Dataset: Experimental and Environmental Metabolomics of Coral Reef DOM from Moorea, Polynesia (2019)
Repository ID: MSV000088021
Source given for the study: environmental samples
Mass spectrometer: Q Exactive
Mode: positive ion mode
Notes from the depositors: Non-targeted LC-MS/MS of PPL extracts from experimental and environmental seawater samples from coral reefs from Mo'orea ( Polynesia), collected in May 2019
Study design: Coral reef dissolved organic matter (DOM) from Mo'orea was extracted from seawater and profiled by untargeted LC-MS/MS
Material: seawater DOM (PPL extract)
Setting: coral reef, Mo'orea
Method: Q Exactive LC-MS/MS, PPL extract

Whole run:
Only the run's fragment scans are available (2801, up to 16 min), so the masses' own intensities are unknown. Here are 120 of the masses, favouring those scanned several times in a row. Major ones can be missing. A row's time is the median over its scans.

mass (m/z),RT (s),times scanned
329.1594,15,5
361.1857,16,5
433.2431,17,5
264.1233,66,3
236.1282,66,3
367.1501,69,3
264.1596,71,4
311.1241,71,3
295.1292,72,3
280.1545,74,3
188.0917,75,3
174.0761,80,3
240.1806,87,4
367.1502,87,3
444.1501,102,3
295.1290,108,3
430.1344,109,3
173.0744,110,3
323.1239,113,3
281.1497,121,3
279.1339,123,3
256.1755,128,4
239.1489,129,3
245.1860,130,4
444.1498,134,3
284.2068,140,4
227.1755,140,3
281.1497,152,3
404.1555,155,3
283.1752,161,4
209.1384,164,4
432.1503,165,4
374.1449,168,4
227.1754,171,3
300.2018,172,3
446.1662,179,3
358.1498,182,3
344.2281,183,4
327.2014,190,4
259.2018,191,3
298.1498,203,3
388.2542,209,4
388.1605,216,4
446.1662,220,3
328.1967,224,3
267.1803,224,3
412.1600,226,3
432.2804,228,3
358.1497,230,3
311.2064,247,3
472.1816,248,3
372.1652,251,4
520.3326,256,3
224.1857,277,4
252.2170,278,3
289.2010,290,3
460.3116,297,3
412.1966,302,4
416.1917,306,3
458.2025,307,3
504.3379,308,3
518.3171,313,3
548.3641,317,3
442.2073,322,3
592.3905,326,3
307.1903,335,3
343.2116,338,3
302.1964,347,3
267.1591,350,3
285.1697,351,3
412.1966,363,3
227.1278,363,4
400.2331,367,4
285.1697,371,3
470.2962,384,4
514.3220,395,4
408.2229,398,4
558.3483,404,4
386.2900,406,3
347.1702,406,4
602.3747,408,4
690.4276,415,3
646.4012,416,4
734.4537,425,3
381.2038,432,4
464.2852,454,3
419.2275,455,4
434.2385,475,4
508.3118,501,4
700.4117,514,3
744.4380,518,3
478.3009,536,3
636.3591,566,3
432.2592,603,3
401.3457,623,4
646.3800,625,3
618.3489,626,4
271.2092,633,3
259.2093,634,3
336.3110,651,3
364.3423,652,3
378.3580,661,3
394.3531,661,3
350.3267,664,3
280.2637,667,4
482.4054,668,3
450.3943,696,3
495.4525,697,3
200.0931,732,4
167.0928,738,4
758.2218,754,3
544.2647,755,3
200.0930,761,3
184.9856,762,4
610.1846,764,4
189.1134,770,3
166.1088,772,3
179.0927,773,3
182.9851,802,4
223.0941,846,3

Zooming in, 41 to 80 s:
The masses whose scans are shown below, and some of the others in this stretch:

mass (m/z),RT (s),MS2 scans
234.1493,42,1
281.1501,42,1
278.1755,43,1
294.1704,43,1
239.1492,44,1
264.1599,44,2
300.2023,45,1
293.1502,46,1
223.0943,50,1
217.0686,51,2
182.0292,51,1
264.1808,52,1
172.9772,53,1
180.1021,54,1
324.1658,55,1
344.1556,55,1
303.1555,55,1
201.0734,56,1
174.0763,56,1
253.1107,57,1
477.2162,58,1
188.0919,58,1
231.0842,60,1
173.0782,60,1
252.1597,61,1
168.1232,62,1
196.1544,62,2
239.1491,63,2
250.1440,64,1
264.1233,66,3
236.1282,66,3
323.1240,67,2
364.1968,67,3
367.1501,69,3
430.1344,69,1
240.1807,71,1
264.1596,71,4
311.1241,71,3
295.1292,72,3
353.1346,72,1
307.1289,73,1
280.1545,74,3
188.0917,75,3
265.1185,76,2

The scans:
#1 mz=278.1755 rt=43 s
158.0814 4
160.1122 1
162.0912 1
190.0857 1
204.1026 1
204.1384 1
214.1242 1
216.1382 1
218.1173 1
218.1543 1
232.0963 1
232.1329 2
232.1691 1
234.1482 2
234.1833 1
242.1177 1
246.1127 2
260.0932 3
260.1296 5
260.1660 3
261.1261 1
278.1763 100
Ion formula probably C16H24NO3+.
Peaks:
- 158.0814: C7H12NO3+
- 160.1122: C11H14N+
- 162.0912: C10H12NO+
- 190.0857: C11H12NO2+ (loss of C5H12O)
- 204.1026: C12H14NO2+ (loss of C4H10O)
- 204.1384: C13H18NO+ (loss of C3H6O2)
- 216.1382: C14H18NO+ (loss of C2H6O2)
- 218.1173: C13H16NO2+ (loss of C3H8O)
- 218.1543: C14H20NO+ (loss of C2H4O2)
- 232.1329: C14H18NO2+ (loss of C2H6O)
- 232.1691: C15H22NO+ (loss of CH2O2)
- 234.1482: C14H20NO2+ (loss of C2H4O)
- 278.1763: precursor

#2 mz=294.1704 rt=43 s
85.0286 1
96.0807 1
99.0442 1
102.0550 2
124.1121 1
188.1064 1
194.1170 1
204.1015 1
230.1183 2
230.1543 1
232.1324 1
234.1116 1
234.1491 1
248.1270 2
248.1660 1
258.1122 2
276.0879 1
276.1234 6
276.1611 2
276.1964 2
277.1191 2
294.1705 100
The ion is C16H24NO4+. A better scan would help confirm this.

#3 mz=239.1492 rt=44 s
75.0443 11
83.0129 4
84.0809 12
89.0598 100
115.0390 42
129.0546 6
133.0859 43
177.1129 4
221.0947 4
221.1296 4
By mass alone: 133.0859 C6H13O3+, 89.0598 C4H9O2+, 84.0809 C5H10N+, 75.0443 C3H7O2+. Possible markers: 133.0859 (polyethylene glycol unit), 89.0598 (polyethylene glycol unit).

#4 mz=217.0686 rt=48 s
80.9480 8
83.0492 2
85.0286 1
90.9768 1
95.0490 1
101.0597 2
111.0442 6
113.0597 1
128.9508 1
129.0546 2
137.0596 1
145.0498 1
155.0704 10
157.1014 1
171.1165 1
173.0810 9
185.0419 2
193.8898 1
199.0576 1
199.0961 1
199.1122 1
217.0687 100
Ion formula probably C7H14NaO6+. A better scan would help confirm this.

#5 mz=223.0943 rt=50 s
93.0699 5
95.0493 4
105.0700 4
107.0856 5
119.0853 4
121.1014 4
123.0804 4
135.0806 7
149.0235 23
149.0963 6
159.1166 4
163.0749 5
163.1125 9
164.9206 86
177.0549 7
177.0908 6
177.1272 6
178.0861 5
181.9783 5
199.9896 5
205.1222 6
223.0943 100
Ion formula probably C10H16NaO4+. The call may need more than this one scan.

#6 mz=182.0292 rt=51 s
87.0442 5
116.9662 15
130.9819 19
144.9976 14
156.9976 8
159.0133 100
Reads as inorganic or metal-containing ion. A better scan would help confirm this.

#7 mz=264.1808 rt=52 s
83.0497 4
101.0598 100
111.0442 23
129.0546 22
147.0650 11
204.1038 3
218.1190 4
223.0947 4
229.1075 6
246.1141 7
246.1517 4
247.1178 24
Ion formula probably C12H26NO5+.
Peaks:
- 101.0598: C5H9O2+
- 111.0442: C6H7O2+
- 129.0546: C6H9O3+
- 147.0650: C6H11O4+

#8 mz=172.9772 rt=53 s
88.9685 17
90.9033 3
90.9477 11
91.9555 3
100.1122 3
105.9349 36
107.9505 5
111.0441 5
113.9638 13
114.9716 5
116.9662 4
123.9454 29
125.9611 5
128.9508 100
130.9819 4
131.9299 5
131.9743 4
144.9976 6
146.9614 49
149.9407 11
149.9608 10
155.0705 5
Reads as inorganic or metal-containing ion.

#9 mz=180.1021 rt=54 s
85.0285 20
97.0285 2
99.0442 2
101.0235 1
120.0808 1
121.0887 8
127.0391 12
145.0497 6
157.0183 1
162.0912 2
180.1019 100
Neutral losses: H2O to 162.0912. By mass alone: 99.0442 C5H7O2+, 97.0285 C5H5O2+, 85.0285 C4H5O2+.

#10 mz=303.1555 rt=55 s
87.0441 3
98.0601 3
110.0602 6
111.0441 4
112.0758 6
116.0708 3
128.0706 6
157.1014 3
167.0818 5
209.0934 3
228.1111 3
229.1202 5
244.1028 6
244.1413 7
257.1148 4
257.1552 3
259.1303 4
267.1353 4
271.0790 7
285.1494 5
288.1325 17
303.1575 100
Neutral losses: 2 H2O to 267.1353, C2H6O to 257.1148. By mass alone: 167.0818 C8H11N2O2+, 128.0706 C6H10NO2+, 116.0708 C5H10NO2+, 112.0758 C6H10NO+, 111.0441 C6H7O2+, 110.0602 C6H8NO+, 98.0601 C5H8NO+, 87.0441 C4H7O2+.

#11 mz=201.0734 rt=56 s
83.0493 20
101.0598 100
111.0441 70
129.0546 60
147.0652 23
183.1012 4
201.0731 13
Ion C7H14NaO5+, likely [M+Na]+ of C7H14O5; structure open. A better scan would help confirm this.
Peaks:
- 83.0493: C5H7O+
- 101.0598: C5H9O2+
- 111.0441: C6H7O2+
- 129.0546: C6H9O3+
- 147.0652: C6H11O4+ (loss of CH3NaO)
- 201.0731: precursor

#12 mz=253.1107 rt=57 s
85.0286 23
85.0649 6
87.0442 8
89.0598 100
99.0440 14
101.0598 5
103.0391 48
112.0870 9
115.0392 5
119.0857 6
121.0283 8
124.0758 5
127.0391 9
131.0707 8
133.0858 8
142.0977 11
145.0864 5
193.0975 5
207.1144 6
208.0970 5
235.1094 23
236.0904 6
By mass alone: 145.0864 C7H13O3+, 142.0977 C6H12N3O+, 133.0858 C6H13O3+, 131.0707 C6H11O3+, 119.0857 C9H11+, 112.0870 C5H10N3+, 103.0391 C4H7O3+, 89.0598 C4H9O2+, 87.0442 C4H7O2+, 85.0649 C5H9O+. Possible markers: 89.0598 (polyethylene glycol unit). Tentative formulas, best first: C10H21O5S+ 0.09.

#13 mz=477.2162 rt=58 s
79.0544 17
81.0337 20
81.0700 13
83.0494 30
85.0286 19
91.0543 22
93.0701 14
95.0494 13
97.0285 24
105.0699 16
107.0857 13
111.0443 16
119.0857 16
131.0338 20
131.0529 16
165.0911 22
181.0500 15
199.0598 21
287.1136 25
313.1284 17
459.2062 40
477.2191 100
Neutral losses: H2O to 459.2062. By mass alone: 165.0911 C10H13O2+, 131.0338 C5H7O4+, 119.0857 C9H11+, 111.0443 C6H7O2+, 107.0857 C8H11+, 105.0699 C8H9+, 97.0285 C5H5O2+, 95.0494 C6H7O+, 93.0701 C7H9+, 91.0543 C7H7+, 85.0286 C4H5O2+, 83.0494 C5H7O+, 81.0700 C6H9+, 81.0337 C5H5O+, 79.0544 C6H7+. Possible markers: 91.0543 (benzyl or tropylium). Tentative formulas, best first: C23H33N4O5S+ 0.29.

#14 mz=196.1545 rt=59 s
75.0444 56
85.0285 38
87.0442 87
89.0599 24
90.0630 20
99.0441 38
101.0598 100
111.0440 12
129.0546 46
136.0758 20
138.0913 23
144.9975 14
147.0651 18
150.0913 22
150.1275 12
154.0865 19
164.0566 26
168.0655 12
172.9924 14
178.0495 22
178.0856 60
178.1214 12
Ion formula probably C8H22NO4+.

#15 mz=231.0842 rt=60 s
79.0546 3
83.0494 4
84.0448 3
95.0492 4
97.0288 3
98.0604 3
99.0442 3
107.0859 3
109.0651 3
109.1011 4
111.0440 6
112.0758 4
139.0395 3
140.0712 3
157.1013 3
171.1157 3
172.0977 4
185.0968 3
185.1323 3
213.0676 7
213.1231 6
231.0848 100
Ion formula probably C8H16NaO6+. A better scan would help confirm this.

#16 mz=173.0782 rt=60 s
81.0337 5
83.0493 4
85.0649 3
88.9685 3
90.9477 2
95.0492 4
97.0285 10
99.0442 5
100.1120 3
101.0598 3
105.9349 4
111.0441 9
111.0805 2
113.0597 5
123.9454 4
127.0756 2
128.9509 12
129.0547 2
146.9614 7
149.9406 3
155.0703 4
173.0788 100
Ion formula probably C6H14NaO4+.

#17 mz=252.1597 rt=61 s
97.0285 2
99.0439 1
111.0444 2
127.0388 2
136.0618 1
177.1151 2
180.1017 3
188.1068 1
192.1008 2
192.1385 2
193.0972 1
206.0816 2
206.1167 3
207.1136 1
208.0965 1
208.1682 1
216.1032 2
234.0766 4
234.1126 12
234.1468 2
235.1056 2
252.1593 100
The ion is C14H22NO3+. This ion alone may not settle the call.

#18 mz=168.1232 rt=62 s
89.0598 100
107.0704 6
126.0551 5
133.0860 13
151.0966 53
Likely Triethylene glycol, OCCOCCOCCO (C6H14O4, [M+NH4]+). Likely class: Organooxygen compounds.
Peaks:
- 89.0598: C4H9O2+ (piece *CCOCCO)
- 107.0704: C4H11O3+ (piece *OCCOCCO)
- 133.0860: C6H13O3+ (loss of H2O + NH3)
- 151.0966: C6H15O4+ (loss of NH3)
Ranked candidates for C6H14O4 [M+NH4]+:
- Triethylene glycol, OCCOCCOCCO, p=0.81
- not listed, p=0.19

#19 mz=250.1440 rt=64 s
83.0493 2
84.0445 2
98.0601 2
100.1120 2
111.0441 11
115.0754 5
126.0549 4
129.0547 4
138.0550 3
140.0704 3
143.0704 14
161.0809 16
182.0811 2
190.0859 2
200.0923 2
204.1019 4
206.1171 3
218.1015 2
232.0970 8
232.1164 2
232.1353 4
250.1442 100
Ion formula probably C14H20NO3+.
Peaks:
- 83.0493: C5H7O+
- 84.0445: C4H6NO+
- 98.0601: C5H8NO+
- 100.1120: C6H14N+
- 111.0441: C6H7O2+
- 115.0754: C6H11O2+
- 126.0549: C6H8NO2+
- 129.0547: C6H9O3+
- 138.0550: C7H8NO2+
- 140.0704: C7H10NO2+
- 143.0704: C7H11O3+
- 182.0811: C9H12NO3+ (loss of C5H8)
- 190.0859: C11H12NO2+ (loss of C3H8O)
- 204.1019: C12H14NO2+ (loss of C2H6O)
- 206.1171: C12H16NO2+ (loss of C2H4O)
- 250.1442: precursor

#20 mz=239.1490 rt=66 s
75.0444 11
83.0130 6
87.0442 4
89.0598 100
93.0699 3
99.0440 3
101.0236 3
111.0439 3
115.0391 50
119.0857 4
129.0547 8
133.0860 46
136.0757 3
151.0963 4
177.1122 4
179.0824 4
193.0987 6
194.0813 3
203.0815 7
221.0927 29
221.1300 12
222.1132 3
Tentative formulas, best first: C10H23O6+ 0.68. Top candidate: [M+H]+ of C10H22O6. Assuming C10H23O6+: assigned ions: 133.0860 C6H13O3+, 129.0547 C6H9O3+, 115.0391 C5H7O3+, 89.0598 C4H9O2+, 83.0130 C4H3O2+, 75.0444 C3H7O2+. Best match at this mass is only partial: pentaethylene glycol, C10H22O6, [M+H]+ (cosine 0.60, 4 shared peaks).

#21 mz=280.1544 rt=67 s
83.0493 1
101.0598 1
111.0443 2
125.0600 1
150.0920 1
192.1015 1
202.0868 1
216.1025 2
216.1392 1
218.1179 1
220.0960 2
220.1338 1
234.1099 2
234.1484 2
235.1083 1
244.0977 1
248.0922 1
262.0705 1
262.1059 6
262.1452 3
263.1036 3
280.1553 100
The ion is C15H22NO4+.
Peaks:
- 83.0493: C5H7O+
- 101.0598: C5H9O2+
- 111.0443: C6H7O2+
- 125.0600: C7H9O2+
- 150.0920: C9H12NO+
- 192.1015: C11H14NO2+ (loss of C4H8O2)
- 202.0868: C12H12NO2+
- 216.1025: C13H14NO2+
- 216.1392: C14H18NO+ (loss of CH2O2 + H2O)
- 218.1179: C13H16NO2+ (loss of C2H6O2)
- 220.0960: C12H14NO3+ (loss of C3H8O)
- 220.1338: C13H18NO2+ (loss of C2H4O2)
- 234.1484: C14H20NO2+ (loss of CH2O2)
- 280.1553: precursor

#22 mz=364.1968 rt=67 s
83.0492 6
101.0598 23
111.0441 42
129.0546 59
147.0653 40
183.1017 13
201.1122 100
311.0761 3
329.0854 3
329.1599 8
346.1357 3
[M+NH4]+ of C16H26O8; a weak lead is 6-[4-(5-carboxypentanoyloxy)butoxy]-6-oxohexanoic acid, O=C(O)CCCCC(=O)OCCCCOC(=O)CCCCC(=O)O or something close to it.
Peaks:
- 83.0492: C5H7O+
- 101.0598: C5H9O2+
- 111.0441: C6H7O2+
- 129.0546: C6H9O3+
- 147.0653: C6H11O4+
- 183.1017: C10H15O3+
- 201.1122: C10H17O4+
- 329.1599: C16H25O7+ (loss of H2O + NH3)
Ranked candidates for C16H26O8 [M+NH4]+:
- 6-[4-(5-carboxypentanoyloxy)butoxy]-6-oxohexanoic acid, O=C(O)CCCCC(=O)OCCCCOC(=O)CCCCC(=O)O, p=0.40
- 6-[3-(5-carboxypentanoyloxy)butoxy]-6-oxohexanoic acid, CC(CCOC(=O)CCCCC(=O)O)OC(=O)CCCCC(=O)O, p=0.15
- not listed, p=0.45

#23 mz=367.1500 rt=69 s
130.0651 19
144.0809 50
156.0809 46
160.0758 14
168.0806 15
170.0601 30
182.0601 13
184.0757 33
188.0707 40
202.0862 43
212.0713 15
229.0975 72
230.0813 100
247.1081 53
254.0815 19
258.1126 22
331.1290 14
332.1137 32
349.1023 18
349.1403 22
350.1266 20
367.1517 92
Neutral losses: H2O to 349.1403, H2O + NH3 to 332.1137, 2 H2O to 331.1290. Tentative formulas, best first: C17H23N2O7+ 0.91. Top candidate: [M+H]+ of C17H22N2O7. Assuming C17H23N2O7+: fragments: 349.1403 C17H21N2O6+, 332.1137 C17H18NO6+, 331.1290 C17H19N2O5+, 258.1126 C15H16NO3+, 254.0815 C15H12NO3+, 247.1081 C13H15N2O3+, 230.0813 C13H12NO3+, 229.0975 C13H13N2O2+, 202.0862 C12H12NO2+, 188.0707 C11H10NO2+, 184.0757 C12H10NO+, 182.0601 C12H8NO+, 170.0601 C11H8NO+, 168.0806 C12H10N+, 160.0758 C10H10NO+, 156.0809 C11H10N+, 144.0809 C10H10N+, 130.0651 C9H8N+.

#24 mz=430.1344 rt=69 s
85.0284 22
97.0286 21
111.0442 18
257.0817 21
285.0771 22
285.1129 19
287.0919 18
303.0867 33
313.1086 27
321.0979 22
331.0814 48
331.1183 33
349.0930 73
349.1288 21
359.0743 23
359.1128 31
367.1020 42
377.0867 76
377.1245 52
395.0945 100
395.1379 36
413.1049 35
Ion C18H24NO11+, likely [M+NH4]+ of C18H20O11; structure open.
Peaks:
- 85.0284: C4H5O2+
- 97.0286: C5H5O2+
- 111.0442: C6H7O2+
- 257.0817: C15H13O4+
- 285.1129: C17H17O4+
- 287.0919: C16H15O5+
- 303.0867: C16H15O6+
- 321.0979: C16H17O7+
- 331.0814: C17H15O7+
- 349.0930: C17H17O8+
- 367.1020: C17H19O9+ (loss of CH5NO2)
- 377.0867: C18H17O9+ (loss of 2 H2O + NH3)

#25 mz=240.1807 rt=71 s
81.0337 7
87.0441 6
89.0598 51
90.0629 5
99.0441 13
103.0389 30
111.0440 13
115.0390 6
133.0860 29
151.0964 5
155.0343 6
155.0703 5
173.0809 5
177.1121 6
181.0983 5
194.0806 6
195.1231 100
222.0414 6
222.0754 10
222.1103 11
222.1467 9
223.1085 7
Ion C10H26NO5+, likely [M+NH4]+ of C10H22O5; structure open. Likely class: Organooxygen compounds.
Peaks:
- 81.0337: C5H5O+
- 87.0441: C4H7O2+
- 89.0598: C4H9O2+
- 99.0441: C5H7O2+
- 103.0389: C4H7O3+
- 111.0440: C6H7O2+
- 115.0390: C5H7O3+
- 151.0964: C6H15O4+ (loss of C4H11NO)
- 177.1121: C8H17O4+
- 195.1231: C8H19O5+ (loss of C2H7N)
Ranked candidates for C10H22O5 [M+NH4]+:
- 3,6,9,12-Tetraoxatetradecan-1-ol, CCOCCOCCOCCOCCO, p=0.43
- not listed, p=0.57

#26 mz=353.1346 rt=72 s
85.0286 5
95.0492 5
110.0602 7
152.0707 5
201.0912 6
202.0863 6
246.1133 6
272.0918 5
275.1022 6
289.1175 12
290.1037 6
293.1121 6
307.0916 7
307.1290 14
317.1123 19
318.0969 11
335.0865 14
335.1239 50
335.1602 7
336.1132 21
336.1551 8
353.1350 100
Ion formula probably C16H21N2O7+.
Peaks:
- 85.0286: C4H5O2+
- 95.0492: C6H7O+
- 110.0602: C6H8NO+
- 152.0707: C8H10NO2+
- 201.0912: C13H13O2+
- 202.0863: C12H12NO2+
- 246.1133: C14H16NO3+
- 272.0918: C15H14NO4+
- 275.1022: C14H15N2O4+ (loss of C2H6O3)
- 289.1175: C15H17N2O4+ (loss of CH2O2 + H2O)
- 307.1290: C15H19N2O5+ (loss of CH2O2)
- 318.0969: C16H16NO6+ (loss of H2O + NH3)
- 335.1239: C16H19N2O6+ (loss of H2O)
- 353.1350: precursor

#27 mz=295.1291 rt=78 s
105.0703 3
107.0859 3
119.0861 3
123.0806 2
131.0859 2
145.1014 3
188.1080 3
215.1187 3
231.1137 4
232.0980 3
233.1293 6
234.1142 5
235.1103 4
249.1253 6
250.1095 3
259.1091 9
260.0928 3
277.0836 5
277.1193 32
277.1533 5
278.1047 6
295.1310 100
Neutral losses: H2O to 277.1193, H2O + NH3 to 260.0928, 2 H2O to 259.1091, CH2O2 + H2O to 231.1137. Tentative formulas, best first: C14H19N2O5+ 0.93. Top candidate: [M+H]+ of C14H18N2O5. Assuming C14H19N2O5+: fragment formulas: 277.1193 C14H17N2O4+, 260.0928 C14H14NO4+, 233.1293 C13H17N2O2+, 231.1137 C13H15N2O2+, 215.1187 C13H15N2O+, 188.1080 C12H14NO+, 145.1014 C11H13+, 131.0859 C10H11+, 123.0806 C8H11O+, 119.0861 C9H11+, 107.0859 C8H11+, 105.0703 C8H9+.

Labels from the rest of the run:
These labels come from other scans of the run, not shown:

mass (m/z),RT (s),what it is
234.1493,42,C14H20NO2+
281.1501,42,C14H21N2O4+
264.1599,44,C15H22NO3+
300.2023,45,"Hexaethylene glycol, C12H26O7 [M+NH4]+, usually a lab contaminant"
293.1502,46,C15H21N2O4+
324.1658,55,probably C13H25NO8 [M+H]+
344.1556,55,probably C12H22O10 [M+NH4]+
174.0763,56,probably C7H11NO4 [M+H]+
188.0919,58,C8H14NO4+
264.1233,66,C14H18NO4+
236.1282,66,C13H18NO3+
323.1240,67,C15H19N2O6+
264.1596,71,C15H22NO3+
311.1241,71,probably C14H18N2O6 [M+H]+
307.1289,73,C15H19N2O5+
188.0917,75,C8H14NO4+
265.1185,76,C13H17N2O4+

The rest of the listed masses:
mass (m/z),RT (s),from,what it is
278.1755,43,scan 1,tentatively C16H24NO3+
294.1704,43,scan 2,probably C16H24NO4+
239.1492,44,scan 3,unknown
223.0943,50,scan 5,tentatively C10H16NaO4+
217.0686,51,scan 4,tentatively C7H14NaO6+
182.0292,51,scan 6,probably an inorganic or metal-containing ion
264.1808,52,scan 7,tentatively C12H26NO5+
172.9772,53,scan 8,probably an inorganic or metal-containing ion
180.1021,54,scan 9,unknown
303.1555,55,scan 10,unknown
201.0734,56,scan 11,probably C7H14O5 [M+Na]+
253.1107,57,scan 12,unknown
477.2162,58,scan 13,unknown
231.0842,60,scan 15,tentatively C8H16NaO6+
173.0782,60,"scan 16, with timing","probably [M+Na]+ of the molecule that gives 168.1232 (likely Triethylene glycol), usually a lab contaminant"
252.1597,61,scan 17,probably C14H22NO3+
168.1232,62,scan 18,"likely Triethylene glycol, C6H14O4 [M+NH4]+, usually a lab contaminant"
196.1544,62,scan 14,tentatively C8H22NO4+
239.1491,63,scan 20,unknown
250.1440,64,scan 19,tentatively C14H20NO3+
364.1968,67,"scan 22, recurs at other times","tentatively 6-[4-(5-carboxypentanoyloxy)butoxy]-6-oxohexanoic acid or an isomer, C16H26O8 [M+NH4]+, usually a lab contaminant (perhaps background, or a peak's tail)"
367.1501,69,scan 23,unknown
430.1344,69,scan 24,probably C18H20O11 [M+NH4]+
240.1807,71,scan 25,probably C10H22O5 [M+NH4]+
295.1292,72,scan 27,unknown
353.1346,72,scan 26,tentatively C16H21N2O7+
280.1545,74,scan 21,C15H22NO4+

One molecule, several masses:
- At 62 s, 2 masses probably come from one molecule, likely Triethylene glycol (C6H14O4), usually a lab contaminant: 168.1232 [M+NH4]+ and 173.0782 [M+Na]+.